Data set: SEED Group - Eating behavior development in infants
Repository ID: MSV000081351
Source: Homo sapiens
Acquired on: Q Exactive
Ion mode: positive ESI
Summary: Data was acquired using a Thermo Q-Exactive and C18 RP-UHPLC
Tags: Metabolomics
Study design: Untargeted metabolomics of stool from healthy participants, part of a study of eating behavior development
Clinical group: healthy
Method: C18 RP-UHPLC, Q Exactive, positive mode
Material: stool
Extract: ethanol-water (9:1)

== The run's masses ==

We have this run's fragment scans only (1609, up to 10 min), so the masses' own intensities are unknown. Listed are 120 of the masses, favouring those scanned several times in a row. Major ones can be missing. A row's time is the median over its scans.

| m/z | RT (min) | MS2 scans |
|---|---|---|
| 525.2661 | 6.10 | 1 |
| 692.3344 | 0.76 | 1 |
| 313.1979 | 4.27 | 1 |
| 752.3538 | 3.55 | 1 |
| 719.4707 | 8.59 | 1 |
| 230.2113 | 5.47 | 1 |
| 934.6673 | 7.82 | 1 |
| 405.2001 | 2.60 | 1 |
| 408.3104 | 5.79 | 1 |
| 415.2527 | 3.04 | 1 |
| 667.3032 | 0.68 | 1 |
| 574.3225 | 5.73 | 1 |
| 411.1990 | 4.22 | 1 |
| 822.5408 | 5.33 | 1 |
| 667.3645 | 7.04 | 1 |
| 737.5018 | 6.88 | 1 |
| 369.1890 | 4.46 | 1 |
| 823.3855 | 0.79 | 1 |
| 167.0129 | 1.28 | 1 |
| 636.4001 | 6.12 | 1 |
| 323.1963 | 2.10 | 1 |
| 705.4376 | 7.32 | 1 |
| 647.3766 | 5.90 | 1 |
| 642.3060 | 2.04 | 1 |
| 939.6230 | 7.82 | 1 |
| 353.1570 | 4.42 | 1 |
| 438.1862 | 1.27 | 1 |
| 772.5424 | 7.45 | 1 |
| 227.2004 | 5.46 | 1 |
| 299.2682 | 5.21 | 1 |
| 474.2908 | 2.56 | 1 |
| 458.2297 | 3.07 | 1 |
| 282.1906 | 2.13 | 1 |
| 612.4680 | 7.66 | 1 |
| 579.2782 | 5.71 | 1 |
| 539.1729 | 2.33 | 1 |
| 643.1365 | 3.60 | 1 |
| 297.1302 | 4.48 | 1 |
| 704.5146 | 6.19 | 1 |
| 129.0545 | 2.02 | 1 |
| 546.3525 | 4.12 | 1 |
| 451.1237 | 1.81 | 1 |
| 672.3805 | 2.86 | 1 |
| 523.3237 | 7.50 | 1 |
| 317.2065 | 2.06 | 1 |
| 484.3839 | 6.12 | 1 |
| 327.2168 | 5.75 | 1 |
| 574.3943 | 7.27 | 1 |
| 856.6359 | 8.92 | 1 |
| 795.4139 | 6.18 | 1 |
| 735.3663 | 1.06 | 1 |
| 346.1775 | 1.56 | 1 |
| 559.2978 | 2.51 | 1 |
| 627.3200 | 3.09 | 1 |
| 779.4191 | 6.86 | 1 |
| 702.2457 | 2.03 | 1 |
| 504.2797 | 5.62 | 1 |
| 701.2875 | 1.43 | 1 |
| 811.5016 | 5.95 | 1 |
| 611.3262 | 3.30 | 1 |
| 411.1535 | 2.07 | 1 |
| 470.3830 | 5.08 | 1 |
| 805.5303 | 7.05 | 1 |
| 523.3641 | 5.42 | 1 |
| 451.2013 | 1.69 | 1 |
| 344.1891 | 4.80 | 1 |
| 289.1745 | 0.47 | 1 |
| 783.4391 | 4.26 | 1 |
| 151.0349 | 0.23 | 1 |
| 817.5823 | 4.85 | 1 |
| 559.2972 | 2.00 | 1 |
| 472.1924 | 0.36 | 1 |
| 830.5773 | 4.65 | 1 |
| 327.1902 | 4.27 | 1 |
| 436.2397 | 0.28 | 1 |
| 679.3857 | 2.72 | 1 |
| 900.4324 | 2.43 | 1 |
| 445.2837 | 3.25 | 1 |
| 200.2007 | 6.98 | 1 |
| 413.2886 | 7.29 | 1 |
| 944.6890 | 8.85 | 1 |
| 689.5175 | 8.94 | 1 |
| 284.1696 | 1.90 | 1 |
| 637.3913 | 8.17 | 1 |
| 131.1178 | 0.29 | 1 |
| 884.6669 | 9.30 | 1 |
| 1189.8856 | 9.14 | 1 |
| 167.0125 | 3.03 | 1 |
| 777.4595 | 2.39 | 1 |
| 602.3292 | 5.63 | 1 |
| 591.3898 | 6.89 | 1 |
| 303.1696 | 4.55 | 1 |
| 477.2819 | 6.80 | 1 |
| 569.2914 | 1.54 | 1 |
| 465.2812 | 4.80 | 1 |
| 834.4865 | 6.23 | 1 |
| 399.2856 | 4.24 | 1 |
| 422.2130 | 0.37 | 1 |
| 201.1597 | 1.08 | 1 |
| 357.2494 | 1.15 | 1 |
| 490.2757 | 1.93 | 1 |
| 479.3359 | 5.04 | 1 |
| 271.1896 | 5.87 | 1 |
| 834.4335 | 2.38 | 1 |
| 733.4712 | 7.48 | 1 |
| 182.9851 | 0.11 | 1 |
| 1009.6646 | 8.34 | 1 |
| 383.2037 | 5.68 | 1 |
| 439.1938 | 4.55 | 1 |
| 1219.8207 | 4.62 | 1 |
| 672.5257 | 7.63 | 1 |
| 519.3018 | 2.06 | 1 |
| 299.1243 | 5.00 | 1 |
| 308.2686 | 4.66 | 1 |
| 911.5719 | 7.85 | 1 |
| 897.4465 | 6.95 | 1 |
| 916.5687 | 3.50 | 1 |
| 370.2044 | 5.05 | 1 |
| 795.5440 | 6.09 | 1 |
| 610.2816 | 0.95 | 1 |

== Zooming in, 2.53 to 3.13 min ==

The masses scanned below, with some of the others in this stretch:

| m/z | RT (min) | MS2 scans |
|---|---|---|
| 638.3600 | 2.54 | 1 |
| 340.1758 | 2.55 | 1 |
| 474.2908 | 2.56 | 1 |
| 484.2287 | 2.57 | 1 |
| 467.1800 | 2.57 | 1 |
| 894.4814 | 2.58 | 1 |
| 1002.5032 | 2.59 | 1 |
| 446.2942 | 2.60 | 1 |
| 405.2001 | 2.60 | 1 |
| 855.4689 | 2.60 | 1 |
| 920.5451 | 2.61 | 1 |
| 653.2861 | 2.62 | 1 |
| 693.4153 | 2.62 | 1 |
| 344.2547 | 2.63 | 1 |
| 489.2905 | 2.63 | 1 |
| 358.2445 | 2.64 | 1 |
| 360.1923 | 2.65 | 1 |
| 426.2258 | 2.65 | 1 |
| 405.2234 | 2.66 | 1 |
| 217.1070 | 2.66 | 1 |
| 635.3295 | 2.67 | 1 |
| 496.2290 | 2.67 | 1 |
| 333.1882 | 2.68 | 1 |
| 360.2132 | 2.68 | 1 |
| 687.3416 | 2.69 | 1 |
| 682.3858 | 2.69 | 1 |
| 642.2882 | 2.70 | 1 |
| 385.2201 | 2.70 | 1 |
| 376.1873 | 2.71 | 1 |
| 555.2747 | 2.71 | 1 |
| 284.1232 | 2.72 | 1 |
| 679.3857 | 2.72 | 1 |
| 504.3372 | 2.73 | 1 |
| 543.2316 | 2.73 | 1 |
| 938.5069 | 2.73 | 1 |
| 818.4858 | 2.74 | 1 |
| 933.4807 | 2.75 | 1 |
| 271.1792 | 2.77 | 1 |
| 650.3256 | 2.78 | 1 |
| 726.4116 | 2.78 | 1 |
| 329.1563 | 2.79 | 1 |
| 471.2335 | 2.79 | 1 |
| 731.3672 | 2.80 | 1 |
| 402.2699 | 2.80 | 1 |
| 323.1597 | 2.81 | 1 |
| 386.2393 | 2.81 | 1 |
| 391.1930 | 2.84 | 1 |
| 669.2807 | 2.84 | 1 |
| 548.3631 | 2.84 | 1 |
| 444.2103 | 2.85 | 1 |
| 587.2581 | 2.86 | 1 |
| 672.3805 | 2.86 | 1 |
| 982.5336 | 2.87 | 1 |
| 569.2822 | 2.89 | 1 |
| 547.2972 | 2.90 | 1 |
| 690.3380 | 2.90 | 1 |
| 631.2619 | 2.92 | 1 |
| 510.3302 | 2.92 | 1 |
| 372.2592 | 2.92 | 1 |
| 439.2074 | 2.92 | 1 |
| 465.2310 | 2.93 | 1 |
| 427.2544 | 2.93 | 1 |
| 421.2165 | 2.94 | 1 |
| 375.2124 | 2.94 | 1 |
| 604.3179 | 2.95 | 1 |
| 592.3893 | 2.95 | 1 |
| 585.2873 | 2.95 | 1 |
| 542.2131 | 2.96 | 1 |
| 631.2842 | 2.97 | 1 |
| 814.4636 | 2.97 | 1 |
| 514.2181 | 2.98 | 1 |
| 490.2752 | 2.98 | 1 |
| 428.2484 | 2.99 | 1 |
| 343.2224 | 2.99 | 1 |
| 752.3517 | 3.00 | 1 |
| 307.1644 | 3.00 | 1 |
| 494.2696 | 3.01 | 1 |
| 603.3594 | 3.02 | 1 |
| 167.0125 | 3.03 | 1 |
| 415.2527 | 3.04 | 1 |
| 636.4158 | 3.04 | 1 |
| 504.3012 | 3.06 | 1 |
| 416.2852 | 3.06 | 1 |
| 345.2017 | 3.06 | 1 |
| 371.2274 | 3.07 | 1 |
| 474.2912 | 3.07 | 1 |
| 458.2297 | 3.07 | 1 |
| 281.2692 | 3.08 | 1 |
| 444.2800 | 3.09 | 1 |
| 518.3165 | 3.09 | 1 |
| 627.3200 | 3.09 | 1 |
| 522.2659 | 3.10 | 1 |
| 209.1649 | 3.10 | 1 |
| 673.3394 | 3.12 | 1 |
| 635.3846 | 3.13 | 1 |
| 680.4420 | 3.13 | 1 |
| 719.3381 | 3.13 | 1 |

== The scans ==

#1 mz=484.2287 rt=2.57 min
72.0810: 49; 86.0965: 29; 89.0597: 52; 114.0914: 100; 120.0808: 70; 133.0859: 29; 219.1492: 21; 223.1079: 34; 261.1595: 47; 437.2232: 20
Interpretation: C22H34N3O9+; most likely C22H33N3O9 as [M+H]+. No structure assigned.
Candidates for C22H33N3O9 [M+H]+, with the chance of each: 0.13 CC(C)C(NC1OC(CO)C(O)C(O)C1O)C(=O)NC(Cc1ccccc1)C(=O)NCC(=O)O (in silico); 0.87 not listed
Peak assignments: 261.1595: C15H21N2O2+; 223.1079: C11H15N2O3+; 219.1492: C13H19N2O+; 120.0808: C8H10N+; 114.0914: C6H12NO+; 89.0597: C4H9O2+; 86.0965: C5H12N+; 72.0810: C4H10N+

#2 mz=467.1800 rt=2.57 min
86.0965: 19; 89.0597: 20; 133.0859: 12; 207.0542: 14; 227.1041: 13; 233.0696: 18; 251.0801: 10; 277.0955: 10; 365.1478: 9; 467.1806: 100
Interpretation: Low-mass fragments fit 89.0597 C4H9O2+, 86.0965 C5H12N+.

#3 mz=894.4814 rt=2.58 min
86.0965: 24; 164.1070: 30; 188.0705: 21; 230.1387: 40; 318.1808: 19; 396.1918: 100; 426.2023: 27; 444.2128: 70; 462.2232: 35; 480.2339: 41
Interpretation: Low-mass fragments fit 164.1070 C10H14NO+, 86.0965 C5H12N+.

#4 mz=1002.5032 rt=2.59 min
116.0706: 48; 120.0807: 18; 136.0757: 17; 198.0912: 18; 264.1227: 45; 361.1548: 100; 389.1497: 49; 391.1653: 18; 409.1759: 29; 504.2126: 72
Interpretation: Low-mass fragments fit 136.0757 C8H10NO+, 120.0807 C8H10N+, 116.0706 C5H10NO2+.

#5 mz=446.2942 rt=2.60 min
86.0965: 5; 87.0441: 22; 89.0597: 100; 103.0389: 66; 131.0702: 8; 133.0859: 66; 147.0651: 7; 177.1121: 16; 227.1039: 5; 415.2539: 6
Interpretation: C19H44NO10+; most likely C19H40O10 as [M+NH4]+. No structure assigned. Likely class: Organooxygen compounds.
Peak assignments: 415.2539: C18H39O10+; 177.1121: C8H17O4+; 147.0651: C6H11O4+; 131.0702: C6H11O3+; 103.0389: C4H7O3+; 89.0597: C4H9O2+; 87.0441: C4H7O2+

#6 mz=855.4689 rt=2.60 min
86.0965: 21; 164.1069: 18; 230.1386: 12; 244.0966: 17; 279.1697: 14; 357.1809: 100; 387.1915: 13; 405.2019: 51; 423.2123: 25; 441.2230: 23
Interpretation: Low-mass fragments fit 164.1069 C10H14NO+, 86.0965 C5H12N+.

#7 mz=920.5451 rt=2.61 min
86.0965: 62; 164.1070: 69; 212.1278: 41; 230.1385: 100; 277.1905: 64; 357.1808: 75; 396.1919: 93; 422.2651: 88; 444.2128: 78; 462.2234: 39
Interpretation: Low-mass fragments fit 164.1070 C10H14NO+, 86.0965 C5H12N+.

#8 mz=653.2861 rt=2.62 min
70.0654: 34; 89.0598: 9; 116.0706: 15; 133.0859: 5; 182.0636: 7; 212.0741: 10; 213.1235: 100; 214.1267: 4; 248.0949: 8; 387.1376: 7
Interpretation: C30H45N4O10S+; most likely C30H44N4O10S as [M+H]+. No structure assigned.
Candidates for C30H44N4O10S [M+H]+, with the chance of each: 0.22 CSCCC(NCC(=O)C(O)C(O)C(O)CO)C(=O)NC(Cc1ccccc1)C(=O)N1CCCC1C(=O)N1CCCC1C(=O)O (in silico); 0.78 not listed
Peak assignments: 387.1376: C20H23N2O4S+; 248.0949: C10H18NO4S+; 213.1235: C10H17N2O3+; 212.0741: C10H14NO2S+; 182.0636: C9H12NOS+; 116.0706: C5H10NO2+; 89.0598: C4H9O2+; 70.0654: C4H8N+

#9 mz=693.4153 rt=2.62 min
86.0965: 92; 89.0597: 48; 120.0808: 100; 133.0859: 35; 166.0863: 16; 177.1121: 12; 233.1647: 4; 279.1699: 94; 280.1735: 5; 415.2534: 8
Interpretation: Low-mass fragments fit 120.0808 C8H10N+, 89.0597 C4H9O2+, 86.0965 C5H12N+. Tentative formulas, best first: C33H61N2O13+, score 0.14.

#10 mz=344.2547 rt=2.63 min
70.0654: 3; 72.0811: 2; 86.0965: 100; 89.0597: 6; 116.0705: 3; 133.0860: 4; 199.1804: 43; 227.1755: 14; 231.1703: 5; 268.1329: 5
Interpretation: C17H34N3O4+; most likely C17H33N3O4 as [M+H]+. No structure assigned.
Candidates for C17H33N3O4 [M+H]+, with the chance of each: 0.18 Ile-Ile-Val, CCC(C)C(N)C(=O)NC(C(=O)NC(C(=O)O)C(C)C)C(C)CC; 0.07 Leu-Ile-Val, CCC(C)C(NC(=O)C(N)CC(C)C)C(=O)NC(C(=O)O)C(C)C; 0.07 Ile-Leu-Val, CCC(C)C(N)C(=O)NC(CC(C)C)C(=O)NC(C(=O)O)C(C)C; 0.05 Leu-Leu-Val, CC(C)CC(N)C(=O)NC(CC(C)C)C(=O)NC(C(=O)O)C(C)C; 0.63 not listed
Peak assignments: 231.1703: C11H23N2O3+; 227.1755: C12H23N2O2+; 199.1804: C11H23N2O+; 86.0965: C5H12N+

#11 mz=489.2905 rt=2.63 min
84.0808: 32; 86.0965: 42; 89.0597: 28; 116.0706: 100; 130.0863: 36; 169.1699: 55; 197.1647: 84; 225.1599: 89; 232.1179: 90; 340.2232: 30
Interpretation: Low-mass fragments fit 169.1699 C10H21N2+, 130.0863 C6H12NO2+, 116.0706 C5H10NO2+, 89.0597 C4H9O2+, 86.0965 C5H12N+, 84.0808 C5H10N+.

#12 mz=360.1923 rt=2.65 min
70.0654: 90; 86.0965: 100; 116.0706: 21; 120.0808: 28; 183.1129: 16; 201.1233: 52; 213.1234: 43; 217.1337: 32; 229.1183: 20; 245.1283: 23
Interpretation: [M+H]+ of C19H25N3O4; probably Phe-Pro-Pro, NC(Cc1ccccc1)C(=O)N1CCCC1C(=O)N1CCCC1C(=O)O or a near isomer. Likely class: Polypeptides.
Peak assignments: 245.1283: C14H17N2O2+; 229.1183: C10H17N2O4+; 217.1337: C13H17N2O+; 213.1234: C10H17N2O3+; 201.1233: C9H17N2O3+; 183.1129: C9H15N2O2+; 120.0808: C8H10N+; 116.0706: C5H10NO2+; 86.0965: C5H12N+; 70.0654: C4H8N+

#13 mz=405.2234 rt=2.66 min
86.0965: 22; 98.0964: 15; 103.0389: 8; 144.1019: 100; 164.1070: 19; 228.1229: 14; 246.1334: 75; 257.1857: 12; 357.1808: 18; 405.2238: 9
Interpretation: C18H33N2O8+; most likely C18H32N2O8 as [M+H]+. No structure assigned. Likely class: Carboxylic acids and derivatives.
Peak assignments: 405.2238: C18H33N2O8+ (precursor); 257.1857: C13H25N2O3+; 246.1334: C11H20NO5+; 228.1229: C11H18NO4+; 164.1070: C10H14NO+; 144.1019: C7H14NO2+; 103.0389: C4H7O3+; 98.0964: C6H12N+; 86.0965: C5H12N+

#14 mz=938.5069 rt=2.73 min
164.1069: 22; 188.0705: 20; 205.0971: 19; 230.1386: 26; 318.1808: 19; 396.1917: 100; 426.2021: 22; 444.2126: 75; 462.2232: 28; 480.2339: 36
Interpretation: Low-mass fragments fit 164.1069 C10H14NO+.

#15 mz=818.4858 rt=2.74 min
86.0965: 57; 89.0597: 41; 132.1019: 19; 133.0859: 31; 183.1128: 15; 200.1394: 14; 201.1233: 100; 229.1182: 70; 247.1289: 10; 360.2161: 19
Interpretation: Low-mass fragments fit 132.1019 C6H14NO2+, 89.0597 C4H9O2+, 86.0965 C5H12N+.

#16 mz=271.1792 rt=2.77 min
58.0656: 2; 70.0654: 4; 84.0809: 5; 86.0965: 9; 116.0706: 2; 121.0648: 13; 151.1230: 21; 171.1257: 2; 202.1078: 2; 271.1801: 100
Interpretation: Low-mass fragments fit 151.1230 C9H15N2+, 121.0648 C8H9O+, 86.0965 C5H12N+, 84.0809 C5H10N+, 70.0654 C4H8N+, 58.0656 C3H8N+.

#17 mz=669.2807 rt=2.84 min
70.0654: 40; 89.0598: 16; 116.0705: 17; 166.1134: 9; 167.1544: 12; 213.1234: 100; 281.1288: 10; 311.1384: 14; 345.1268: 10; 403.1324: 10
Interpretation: Low-mass fragments fit 167.1544 C10H19N2+, 116.0705 C5H10NO2+, 89.0598 C4H9O2+, 70.0654 C4H8N+. Tentative formulas, best first: C38H41N2O9+, score 0.20.

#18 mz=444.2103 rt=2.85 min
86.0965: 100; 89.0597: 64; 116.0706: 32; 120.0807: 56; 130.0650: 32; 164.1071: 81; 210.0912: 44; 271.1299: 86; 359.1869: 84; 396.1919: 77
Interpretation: Tentative composition C21H31N3NaO6+. Another ion of the same compound would help confirm this.
Peak assignments: 210.0912: C14H12NO+; 164.1071: C10H14NO+; 130.0650: C9H8N+; 120.0807: C8H10N+; 116.0706: C5H10NO2+; 86.0965: C5H12N+

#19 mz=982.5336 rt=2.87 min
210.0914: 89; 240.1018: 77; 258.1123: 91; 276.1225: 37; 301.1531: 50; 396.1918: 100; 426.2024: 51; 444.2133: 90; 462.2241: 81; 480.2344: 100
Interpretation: Unassigned.

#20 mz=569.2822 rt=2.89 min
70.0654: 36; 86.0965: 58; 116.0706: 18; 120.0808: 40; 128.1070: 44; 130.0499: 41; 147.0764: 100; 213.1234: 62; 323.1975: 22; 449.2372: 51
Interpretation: Low-mass fragments fit 147.0764 C5H11N2O3+, 130.0499 C5H8NO3+, 128.1070 C7H14NO+, 120.0808 C8H10N+, 116.0706 C5H10NO2+, 86.0965 C5H12N+, 70.0654 C4H8N+.

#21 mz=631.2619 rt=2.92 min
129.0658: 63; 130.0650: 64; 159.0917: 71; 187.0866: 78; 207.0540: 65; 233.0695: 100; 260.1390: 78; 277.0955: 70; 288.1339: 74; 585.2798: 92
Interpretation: Low-mass fragments fit 159.0917 C10H11N2+, 130.0650 C9H8N+, 129.0658 C5H9N2O2+.

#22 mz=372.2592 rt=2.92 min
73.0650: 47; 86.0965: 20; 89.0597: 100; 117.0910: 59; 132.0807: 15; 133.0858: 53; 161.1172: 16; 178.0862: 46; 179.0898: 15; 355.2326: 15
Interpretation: Composition C16H38NO8+; not identified further. Likely class: Organooxygen compounds.
Peak assignments: 355.2326: C16H35O8+; 178.0862: C10H12NO2+; 161.1172: C8H17O3+; 117.0910: C6H13O2+; 89.0597: C4H9O2+; 73.0650: C4H9O+

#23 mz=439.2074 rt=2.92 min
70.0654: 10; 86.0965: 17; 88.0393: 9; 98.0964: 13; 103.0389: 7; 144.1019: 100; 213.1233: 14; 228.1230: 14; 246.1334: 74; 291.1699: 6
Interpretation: C21H31N2O8+; most likely C21H30N2O8 as [M+H]+. No structure assigned.
Peak assignments: 291.1699: C16H23N2O3+; 246.1334: C11H20NO5+; 228.1230: C11H18NO4+; 213.1233: C10H17N2O3+; 144.1019: C7H14NO2+; 103.0389: C4H7O3+; 98.0964: C6H12N+; 88.0393: C3H6NO2+; 86.0965: C5H12N+; 70.0654: C4H8N+

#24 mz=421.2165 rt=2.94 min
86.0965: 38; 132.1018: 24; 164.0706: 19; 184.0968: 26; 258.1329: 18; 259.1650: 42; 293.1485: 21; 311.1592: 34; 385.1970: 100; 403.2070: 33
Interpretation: Tentative composition C18H33N2O9+.
Peak assignments: 403.2070: C18H31N2O8+; 385.1970: C18H29N2O7+; 311.1592: C15H23N2O5+; 293.1485: C15H21N2O4+; 259.1650: C12H23N2O4+; 258.1329: C12H20NO5+; 184.0968: C9H14NO3+; 164.0706: C9H10NO2+; 132.1018: C6H14NO2+; 86.0965: C5H12N+

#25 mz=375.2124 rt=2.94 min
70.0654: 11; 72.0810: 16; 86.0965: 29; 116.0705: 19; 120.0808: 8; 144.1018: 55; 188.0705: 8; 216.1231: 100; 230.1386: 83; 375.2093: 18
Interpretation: C17H31N2O7+; most likely C17H30N2O7 as [M+H]+. No structure assigned.
Peak assignments: 375.2093: C17H31N2O7+ (precursor); 230.1386: C11H20NO4+; 216.1231: C10H18NO4+; 188.0705: C11H10NO2+; 144.1018: C7H14NO2+; 120.0808: C8H10N+; 116.0705: C5H10NO2+; 86.0965: C5H12N+; 72.0810: C4H10N+; 70.0654: C4H8N+

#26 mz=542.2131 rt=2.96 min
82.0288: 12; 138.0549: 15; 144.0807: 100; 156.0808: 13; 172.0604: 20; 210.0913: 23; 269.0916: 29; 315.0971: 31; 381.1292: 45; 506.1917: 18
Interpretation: Tentative composition C27H32N3O9+.
Peak assignments: 506.1917: C27H28N3O7+; 381.1292: C17H21N2O8+; 315.0971: C16H15N2O5+; 269.0916: C15H13N2O3+; 210.0913: C14H12NO+; 172.0604: C7H10NO4+; 156.0808: C11H10N+; 144.0807: C10H10N+; 138.0549: C7H8NO2+; 82.0288: C4H4NO+

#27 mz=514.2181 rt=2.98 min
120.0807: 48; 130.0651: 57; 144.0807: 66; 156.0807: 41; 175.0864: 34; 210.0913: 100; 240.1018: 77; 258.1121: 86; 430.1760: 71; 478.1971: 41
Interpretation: C26H32N3O8+; most likely C26H31N3O8 as [M+H]+. No structure assigned. Likely class: Carboxylic acids and derivatives.
Peak assignments: 478.1971: C26H28N3O6+; 430.1760: C25H24N3O4+; 258.1121: C15H16NO3+; 240.1018: C15H14NO2+; 210.0913: C14H12NO+; 175.0864: C10H11N2O+; 156.0807: C11H10N+; 144.0807: C10H10N+; 130.0651: C9H8N+; 120.0807: C8H10N+

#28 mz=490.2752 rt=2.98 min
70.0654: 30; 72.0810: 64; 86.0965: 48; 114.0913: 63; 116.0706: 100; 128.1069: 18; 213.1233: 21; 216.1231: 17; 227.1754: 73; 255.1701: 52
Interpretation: C22H40N3O9+; most likely C22H39N3O9 as [M+H]+. No structure assigned. Likely class: Carboxylic acids and derivatives.
Peak assignments: 255.1701: C13H23N2O3+; 227.1754: C12H23N2O2+; 216.1231: C10H18NO4+; 213.1233: C10H17N2O3+; 128.1069: C7H14NO+; 116.0706: C5H10NO2+; 114.0913: C6H12NO+; 86.0965: C5H12N+; 72.0810: C4H10N+; 70.0654: C4H8N+

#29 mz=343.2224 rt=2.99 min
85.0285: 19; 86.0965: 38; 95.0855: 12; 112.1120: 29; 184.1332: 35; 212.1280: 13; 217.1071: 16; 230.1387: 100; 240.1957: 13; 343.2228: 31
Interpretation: C17H31N2O5+; most likely C17H30N2O5 as [M+H]+. No structure assigned. Likely class: Carboxylic acids and derivatives.
Peak assignments: 343.2228: C17H31N2O5+ (precursor); 240.1957: C14H26NO2+; 230.1387: C11H20NO4+; 217.1071: C10H17O5+; 212.1280: C11H18NO3+; 184.1332: C10H18NO2+; 112.1120: C7H14N+; 95.0855: C7H11+; 86.0965: C5H12N+; 85.0285: C4H5O2+

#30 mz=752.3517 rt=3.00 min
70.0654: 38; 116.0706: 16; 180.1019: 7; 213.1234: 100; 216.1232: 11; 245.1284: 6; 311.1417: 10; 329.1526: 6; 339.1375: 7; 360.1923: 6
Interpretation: Low-mass fragments fit 116.0706 C5H10NO2+, 70.0654 C4H8N+.

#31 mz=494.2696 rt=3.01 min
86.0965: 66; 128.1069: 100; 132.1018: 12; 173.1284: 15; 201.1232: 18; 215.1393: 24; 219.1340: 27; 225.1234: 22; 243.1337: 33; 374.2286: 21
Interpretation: C21H40N3O10+; most likely C21H39N3O10 as [M+H]+. No structure assigned.
Peak assignments: 374.2286: C17H32N3O6+; 243.1337: C11H19N2O4+; 225.1234: C11H17N2O3+; 219.1340: C9H19N2O4+; 215.1393: C10H19N2O3+; 201.1232: C9H17N2O3+; 173.1284: C8H17N2O2+; 132.1018: C6H14NO2+; 128.1069: C7H14NO+; 86.0965: C5H12N+

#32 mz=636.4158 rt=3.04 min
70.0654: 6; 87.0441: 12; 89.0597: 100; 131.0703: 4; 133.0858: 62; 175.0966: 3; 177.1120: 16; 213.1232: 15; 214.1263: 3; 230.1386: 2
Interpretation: C28H62NO14+; most likely C28H58O14 as [M+NH4]+. No structure assigned. Likely class: Organooxygen compounds.
Candidates for C28H58O14 [M+NH4]+, with the chance of each: 0.19 CCOCCOCCOCCOCCOCCOCCOCCOCCOCCOCCOCCOCCOCCO; 0.13 OCCOCCOCCOCCOCCOCCOCCCCOCCOCCOCCOCCOCCOCCO (in silico); 0.68 not listed
Peak assignments: 177.1120: C8H17O4+; 131.0703: C6H11O3+; 89.0597: C4H9O2+; 87.0441: C4H7O2+

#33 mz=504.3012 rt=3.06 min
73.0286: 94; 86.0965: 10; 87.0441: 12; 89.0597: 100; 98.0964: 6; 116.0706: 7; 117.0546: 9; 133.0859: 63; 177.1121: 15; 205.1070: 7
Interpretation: C21H46NO12+; most likely C21H42O12 as [M+NH4]+. No structure assigned. Likely class: Carboxylic acids and derivatives.
Peak assignments: 205.1070: C9H17O5+; 177.1121: C8H17O4+; 117.0546: C5H9O3+; 89.0597: C4H9O2+; 87.0441: C4H7O2+; 73.0286: C3H5O2+

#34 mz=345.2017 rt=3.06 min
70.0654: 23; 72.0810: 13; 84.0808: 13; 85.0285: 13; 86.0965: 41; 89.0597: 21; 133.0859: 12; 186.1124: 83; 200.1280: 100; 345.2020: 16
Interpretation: C16H29N2O6+; most likely C16H28N2O6 as [M+H]+. No structure assigned. Likely class: Carboxylic acids and derivatives.
Peak assignments: 345.2020: C16H29N2O6+ (precursor); 200.1280: C10H18NO3+; 186.1124: C9H16NO3+; 89.0597: C4H9O2+; 86.0965: C5H12N+; 85.0285: C4H5O2+; 84.0808: C5H10N+; 72.0810: C4H10N+; 70.0654: C4H8N+

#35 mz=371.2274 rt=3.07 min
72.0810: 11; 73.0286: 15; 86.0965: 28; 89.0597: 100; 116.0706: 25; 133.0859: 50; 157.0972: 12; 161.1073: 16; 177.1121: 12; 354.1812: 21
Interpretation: C17H31N4O5+; most likely C17H30N4O5 as [M+H]+. No structure assigned.
Peak assignments: 161.1073: C10H13N2+; 157.0972: C7H13N2O2+; 116.0706: C5H10NO2+; 86.0965: C5H12N+; 73.0286: C3H5O2+; 72.0810: C4H10N+

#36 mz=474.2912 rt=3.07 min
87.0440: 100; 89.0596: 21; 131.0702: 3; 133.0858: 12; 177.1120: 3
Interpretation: C20H44NO11+; most likely C20H40O11 as [M+NH4]+. No structure assigned. Likely class: Organooxygen compounds.
Candidates for C20H40O11 [M+NH4]+, with the chance of each: 0.23 CC(=O)OCCOCCOCCOCCOCCOCCOCCOCCOCCO (in silico); 0.77 not listed
Peak assignments: 89.0596: C4H9O2+; 87.0440: C4H7O2+

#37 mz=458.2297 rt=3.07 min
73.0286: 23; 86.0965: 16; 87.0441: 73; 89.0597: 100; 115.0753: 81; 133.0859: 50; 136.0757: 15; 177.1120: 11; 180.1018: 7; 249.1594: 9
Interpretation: C24H32N3O6+; most likely C24H31N3O6 as [M+H]+. No structure assigned.
Candidates for C24H31N3O6 [M+H]+, with the chance of each: 0.24 Tyr-Leu-Tyr, CC(C)CC(NC(=O)C(N)Cc1ccc(O)cc1)C(=O)NC(Cc1ccc(O)cc1)C(=O)O; 0.76 not listed
Peak assignments: 249.1594: C14H21N2O2+; 180.1018: C10H14NO2+; 136.0757: C8H10NO+; 115.0753: C6H11O2+; 87.0441: C4H7O2+; 86.0965: C5H12N+; 73.0286: C3H5O2+

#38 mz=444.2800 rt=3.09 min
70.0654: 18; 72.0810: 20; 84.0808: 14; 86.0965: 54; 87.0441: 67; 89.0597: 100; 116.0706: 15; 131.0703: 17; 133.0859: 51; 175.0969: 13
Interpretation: Composition C19H42NO10+; not identified further.
Peak assignments: 175.0969: C8H15O4+; 131.0703: C6H11O3+; 89.0597: C4H9O2+; 87.0441: C4H7O2+

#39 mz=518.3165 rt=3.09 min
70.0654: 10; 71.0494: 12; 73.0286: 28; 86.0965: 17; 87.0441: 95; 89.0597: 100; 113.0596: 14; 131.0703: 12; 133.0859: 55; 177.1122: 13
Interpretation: C22H48NO12+; most likely C22H44O12 as [M+NH4]+. No structure assigned.
Candidates, with the chance of each: 0.10 COC(=O)CCOCCOCCOCCOCCOCCOCCOCCOCCOCCO as [M+NH4]+; 0.07 OCCOCCOCCOCCOCCOC=COCCOCCOCCOCCOCCO as [M+NH4]+ (in silico); 0.03 NOCCOCCOCCOCCOCCOCCOCCOCCOCCOCCOCCO as [M+H]+; 0.80 not listed
Peak assignments: 177.1122: C8H17O4+; 131.0703: C6H11O3+; 113.0596: C6H9O2+; 89.0597: C4H9O2+; 87.0441: C4H7O2+; 73.0286: C3H5O2+; 71.0494: C4H7O+

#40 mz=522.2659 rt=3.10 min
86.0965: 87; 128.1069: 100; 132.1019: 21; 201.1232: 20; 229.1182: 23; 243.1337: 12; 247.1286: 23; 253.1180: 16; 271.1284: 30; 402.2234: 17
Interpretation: Low-mass fragments fit 132.1019 C6H14NO2+, 128.1069 C7H14NO+, 86.0965 C5H12N+. Tentative formulas, best first: C22H40N3O11+, score 0.12.

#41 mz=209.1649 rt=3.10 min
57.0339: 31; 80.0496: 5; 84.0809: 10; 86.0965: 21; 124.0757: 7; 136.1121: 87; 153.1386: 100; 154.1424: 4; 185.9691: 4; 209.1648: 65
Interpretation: C12H21N2O+; most likely C12H20N2O as [M+H]+. No structure assigned.
Peak assignments: 209.1648: C12H21N2O+ (precursor); 153.1386: C9H17N2+; 136.1121: C9H14N+; 124.0757: C7H10NO+; 86.0965: C5H12N+; 84.0809: C5H10N+; 80.0496: C5H6N+; 57.0339: C3H5O+

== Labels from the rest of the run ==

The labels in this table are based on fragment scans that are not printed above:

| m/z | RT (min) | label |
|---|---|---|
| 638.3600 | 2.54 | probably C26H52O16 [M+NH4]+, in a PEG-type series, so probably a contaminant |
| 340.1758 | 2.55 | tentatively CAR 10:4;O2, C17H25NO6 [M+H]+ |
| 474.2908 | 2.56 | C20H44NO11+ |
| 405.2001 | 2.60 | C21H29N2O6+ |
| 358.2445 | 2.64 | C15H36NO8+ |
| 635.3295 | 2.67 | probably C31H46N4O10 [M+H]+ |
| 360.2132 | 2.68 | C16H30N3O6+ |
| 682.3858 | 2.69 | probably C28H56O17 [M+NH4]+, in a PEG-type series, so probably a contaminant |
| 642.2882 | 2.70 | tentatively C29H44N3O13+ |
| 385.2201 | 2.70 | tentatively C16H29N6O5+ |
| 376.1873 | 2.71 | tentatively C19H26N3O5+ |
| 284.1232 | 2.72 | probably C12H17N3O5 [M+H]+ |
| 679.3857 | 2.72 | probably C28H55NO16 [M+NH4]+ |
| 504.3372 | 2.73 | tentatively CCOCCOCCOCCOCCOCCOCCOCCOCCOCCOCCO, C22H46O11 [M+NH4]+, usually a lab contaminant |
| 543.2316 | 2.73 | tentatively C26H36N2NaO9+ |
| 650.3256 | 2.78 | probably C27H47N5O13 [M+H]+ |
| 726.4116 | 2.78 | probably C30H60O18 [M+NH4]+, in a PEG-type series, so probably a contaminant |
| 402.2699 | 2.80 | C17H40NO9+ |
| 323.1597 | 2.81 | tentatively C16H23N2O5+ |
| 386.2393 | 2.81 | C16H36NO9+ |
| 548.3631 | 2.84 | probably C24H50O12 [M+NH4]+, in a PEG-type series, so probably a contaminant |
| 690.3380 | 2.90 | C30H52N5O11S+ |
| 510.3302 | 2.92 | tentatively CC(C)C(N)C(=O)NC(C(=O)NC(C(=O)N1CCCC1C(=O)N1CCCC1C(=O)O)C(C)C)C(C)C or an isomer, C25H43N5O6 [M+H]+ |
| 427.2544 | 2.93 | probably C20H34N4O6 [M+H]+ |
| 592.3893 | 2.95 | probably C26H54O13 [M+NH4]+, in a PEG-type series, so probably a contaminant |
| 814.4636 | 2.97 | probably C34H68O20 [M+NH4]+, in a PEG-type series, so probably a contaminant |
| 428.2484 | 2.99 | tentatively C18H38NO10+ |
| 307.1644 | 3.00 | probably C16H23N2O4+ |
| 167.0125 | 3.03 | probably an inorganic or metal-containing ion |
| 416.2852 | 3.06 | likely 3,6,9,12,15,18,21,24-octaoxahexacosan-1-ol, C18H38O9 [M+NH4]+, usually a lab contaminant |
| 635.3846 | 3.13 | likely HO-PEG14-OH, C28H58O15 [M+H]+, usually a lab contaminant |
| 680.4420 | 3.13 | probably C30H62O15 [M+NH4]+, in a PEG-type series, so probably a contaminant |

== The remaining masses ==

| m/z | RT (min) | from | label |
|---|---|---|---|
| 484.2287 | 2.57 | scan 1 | probably C22H33N3O9 [M+H]+ |
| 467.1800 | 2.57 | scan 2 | unlabelled |
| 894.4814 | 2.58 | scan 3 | unlabelled |
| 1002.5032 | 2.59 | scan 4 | unlabelled |
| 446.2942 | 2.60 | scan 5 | probably C19H40O10 [M+NH4]+ |
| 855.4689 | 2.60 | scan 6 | unlabelled |
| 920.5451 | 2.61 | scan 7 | unlabelled |
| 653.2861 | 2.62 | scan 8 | probably C30H44N4O10S [M+H]+ |
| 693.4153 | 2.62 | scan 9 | unlabelled |
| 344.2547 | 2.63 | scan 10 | probably C17H33N3O4 [M+H]+ |
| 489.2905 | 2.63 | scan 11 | unlabelled |
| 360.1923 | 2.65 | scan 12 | likely Phe-Pro-Pro or an isomer, C19H25N3O4 [M+H]+ |
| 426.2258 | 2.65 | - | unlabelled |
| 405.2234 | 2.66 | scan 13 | probably C18H32N2O8 [M+H]+ |
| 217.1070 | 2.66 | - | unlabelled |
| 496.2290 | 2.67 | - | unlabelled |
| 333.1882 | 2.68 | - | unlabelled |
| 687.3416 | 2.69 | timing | probably [M+Na]+ of the molecule that gives 682.3858 (C28H56O17), in a PEG-type series, so probably a contaminant |
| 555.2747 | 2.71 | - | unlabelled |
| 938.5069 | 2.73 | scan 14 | unlabelled |
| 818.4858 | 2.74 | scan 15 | unlabelled |
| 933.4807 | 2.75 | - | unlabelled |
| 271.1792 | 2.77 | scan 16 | unlabelled |
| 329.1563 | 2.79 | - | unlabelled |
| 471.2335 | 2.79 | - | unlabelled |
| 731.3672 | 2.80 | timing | probably [M+Na]+ of the molecule that gives 726.4116 (C30H60O18), in a PEG-type series, so probably a contaminant |
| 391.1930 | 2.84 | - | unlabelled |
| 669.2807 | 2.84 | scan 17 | unlabelled |
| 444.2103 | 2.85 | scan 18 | tentatively C21H31N3NaO6+ |
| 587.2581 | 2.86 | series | likely a PEG-type polymer or detergent, one of a series with steps of C2H4O |
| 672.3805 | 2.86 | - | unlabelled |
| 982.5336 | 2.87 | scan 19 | unlabelled |
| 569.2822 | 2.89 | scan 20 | unlabelled |
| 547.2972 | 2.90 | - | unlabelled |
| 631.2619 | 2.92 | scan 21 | unlabelled |
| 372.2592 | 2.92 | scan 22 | C16H38NO8+ |
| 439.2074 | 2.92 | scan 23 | probably C21H30N2O8 [M+H]+ |
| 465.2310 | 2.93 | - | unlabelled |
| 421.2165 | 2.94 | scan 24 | tentatively C18H33N2O9+ |
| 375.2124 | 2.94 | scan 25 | probably C17H30N2O7 [M+H]+ |
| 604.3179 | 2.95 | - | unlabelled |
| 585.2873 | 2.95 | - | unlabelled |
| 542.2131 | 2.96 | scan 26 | tentatively C27H32N3O9+ |
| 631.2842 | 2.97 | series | likely a PEG-type polymer or detergent, one of a series with steps of C2H4O |
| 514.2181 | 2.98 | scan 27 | probably C26H31N3O8 [M+H]+ |
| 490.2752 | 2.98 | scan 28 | probably C22H39N3O9 [M+H]+ |
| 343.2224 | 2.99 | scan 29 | probably C17H30N2O5 [M+H]+ |
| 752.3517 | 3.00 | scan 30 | unlabelled |
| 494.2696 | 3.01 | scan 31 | probably C21H39N3O10 [M+H]+ |
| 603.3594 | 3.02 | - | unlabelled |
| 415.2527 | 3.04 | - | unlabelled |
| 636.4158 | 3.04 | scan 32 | probably C28H58O14 [M+NH4]+, in a PEG-type series, so probably a contaminant |
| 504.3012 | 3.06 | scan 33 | probably C21H42O12 [M+NH4]+ |
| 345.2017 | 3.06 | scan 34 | probably C16H28N2O6 [M+H]+ |
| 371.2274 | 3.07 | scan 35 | probably C17H30N4O5 [M+H]+ |
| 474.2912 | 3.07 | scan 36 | probably C20H40O11 [M+NH4]+, in a PEG-type series, so probably a contaminant |
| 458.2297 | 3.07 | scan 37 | probably C24H31N3O6 [M+H]+ |
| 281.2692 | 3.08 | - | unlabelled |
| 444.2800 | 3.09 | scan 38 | C19H42NO10+ |
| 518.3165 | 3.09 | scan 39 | probably C22H44O12 [M+NH4]+, in a PEG-type series, so probably a contaminant |
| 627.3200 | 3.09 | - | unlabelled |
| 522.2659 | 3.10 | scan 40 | unlabelled |
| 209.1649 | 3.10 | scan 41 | probably C12H20N2O [M+H]+ |
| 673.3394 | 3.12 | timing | probably [M+K]+ of the molecule that gives 635.3846 (likely HO-PEG14-OH), usually a lab contaminant |
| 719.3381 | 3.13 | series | likely a PEG-type polymer or detergent, one of a series with steps of C2H4O |

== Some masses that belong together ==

- At 2.69 min, 2 masses probably come from one molecule, C28H56O17, in a PEG-type series, so probably a contaminant: 682.3858 [M+NH4]+ and 687.3416 [M+Na]+.
- At 2.78 min, 2 masses probably come from one molecule, C30H60O18, in a PEG-type series, so probably a contaminant: 726.4116 [M+NH4]+ and 731.3672 [M+Na]+.
- At 3.13 min, 2 masses probably come from one molecule, likely HO-PEG14-OH (C28H58O15), usually a lab contaminant: 635.3846 [M+H]+ and 673.3394 [M+K]+.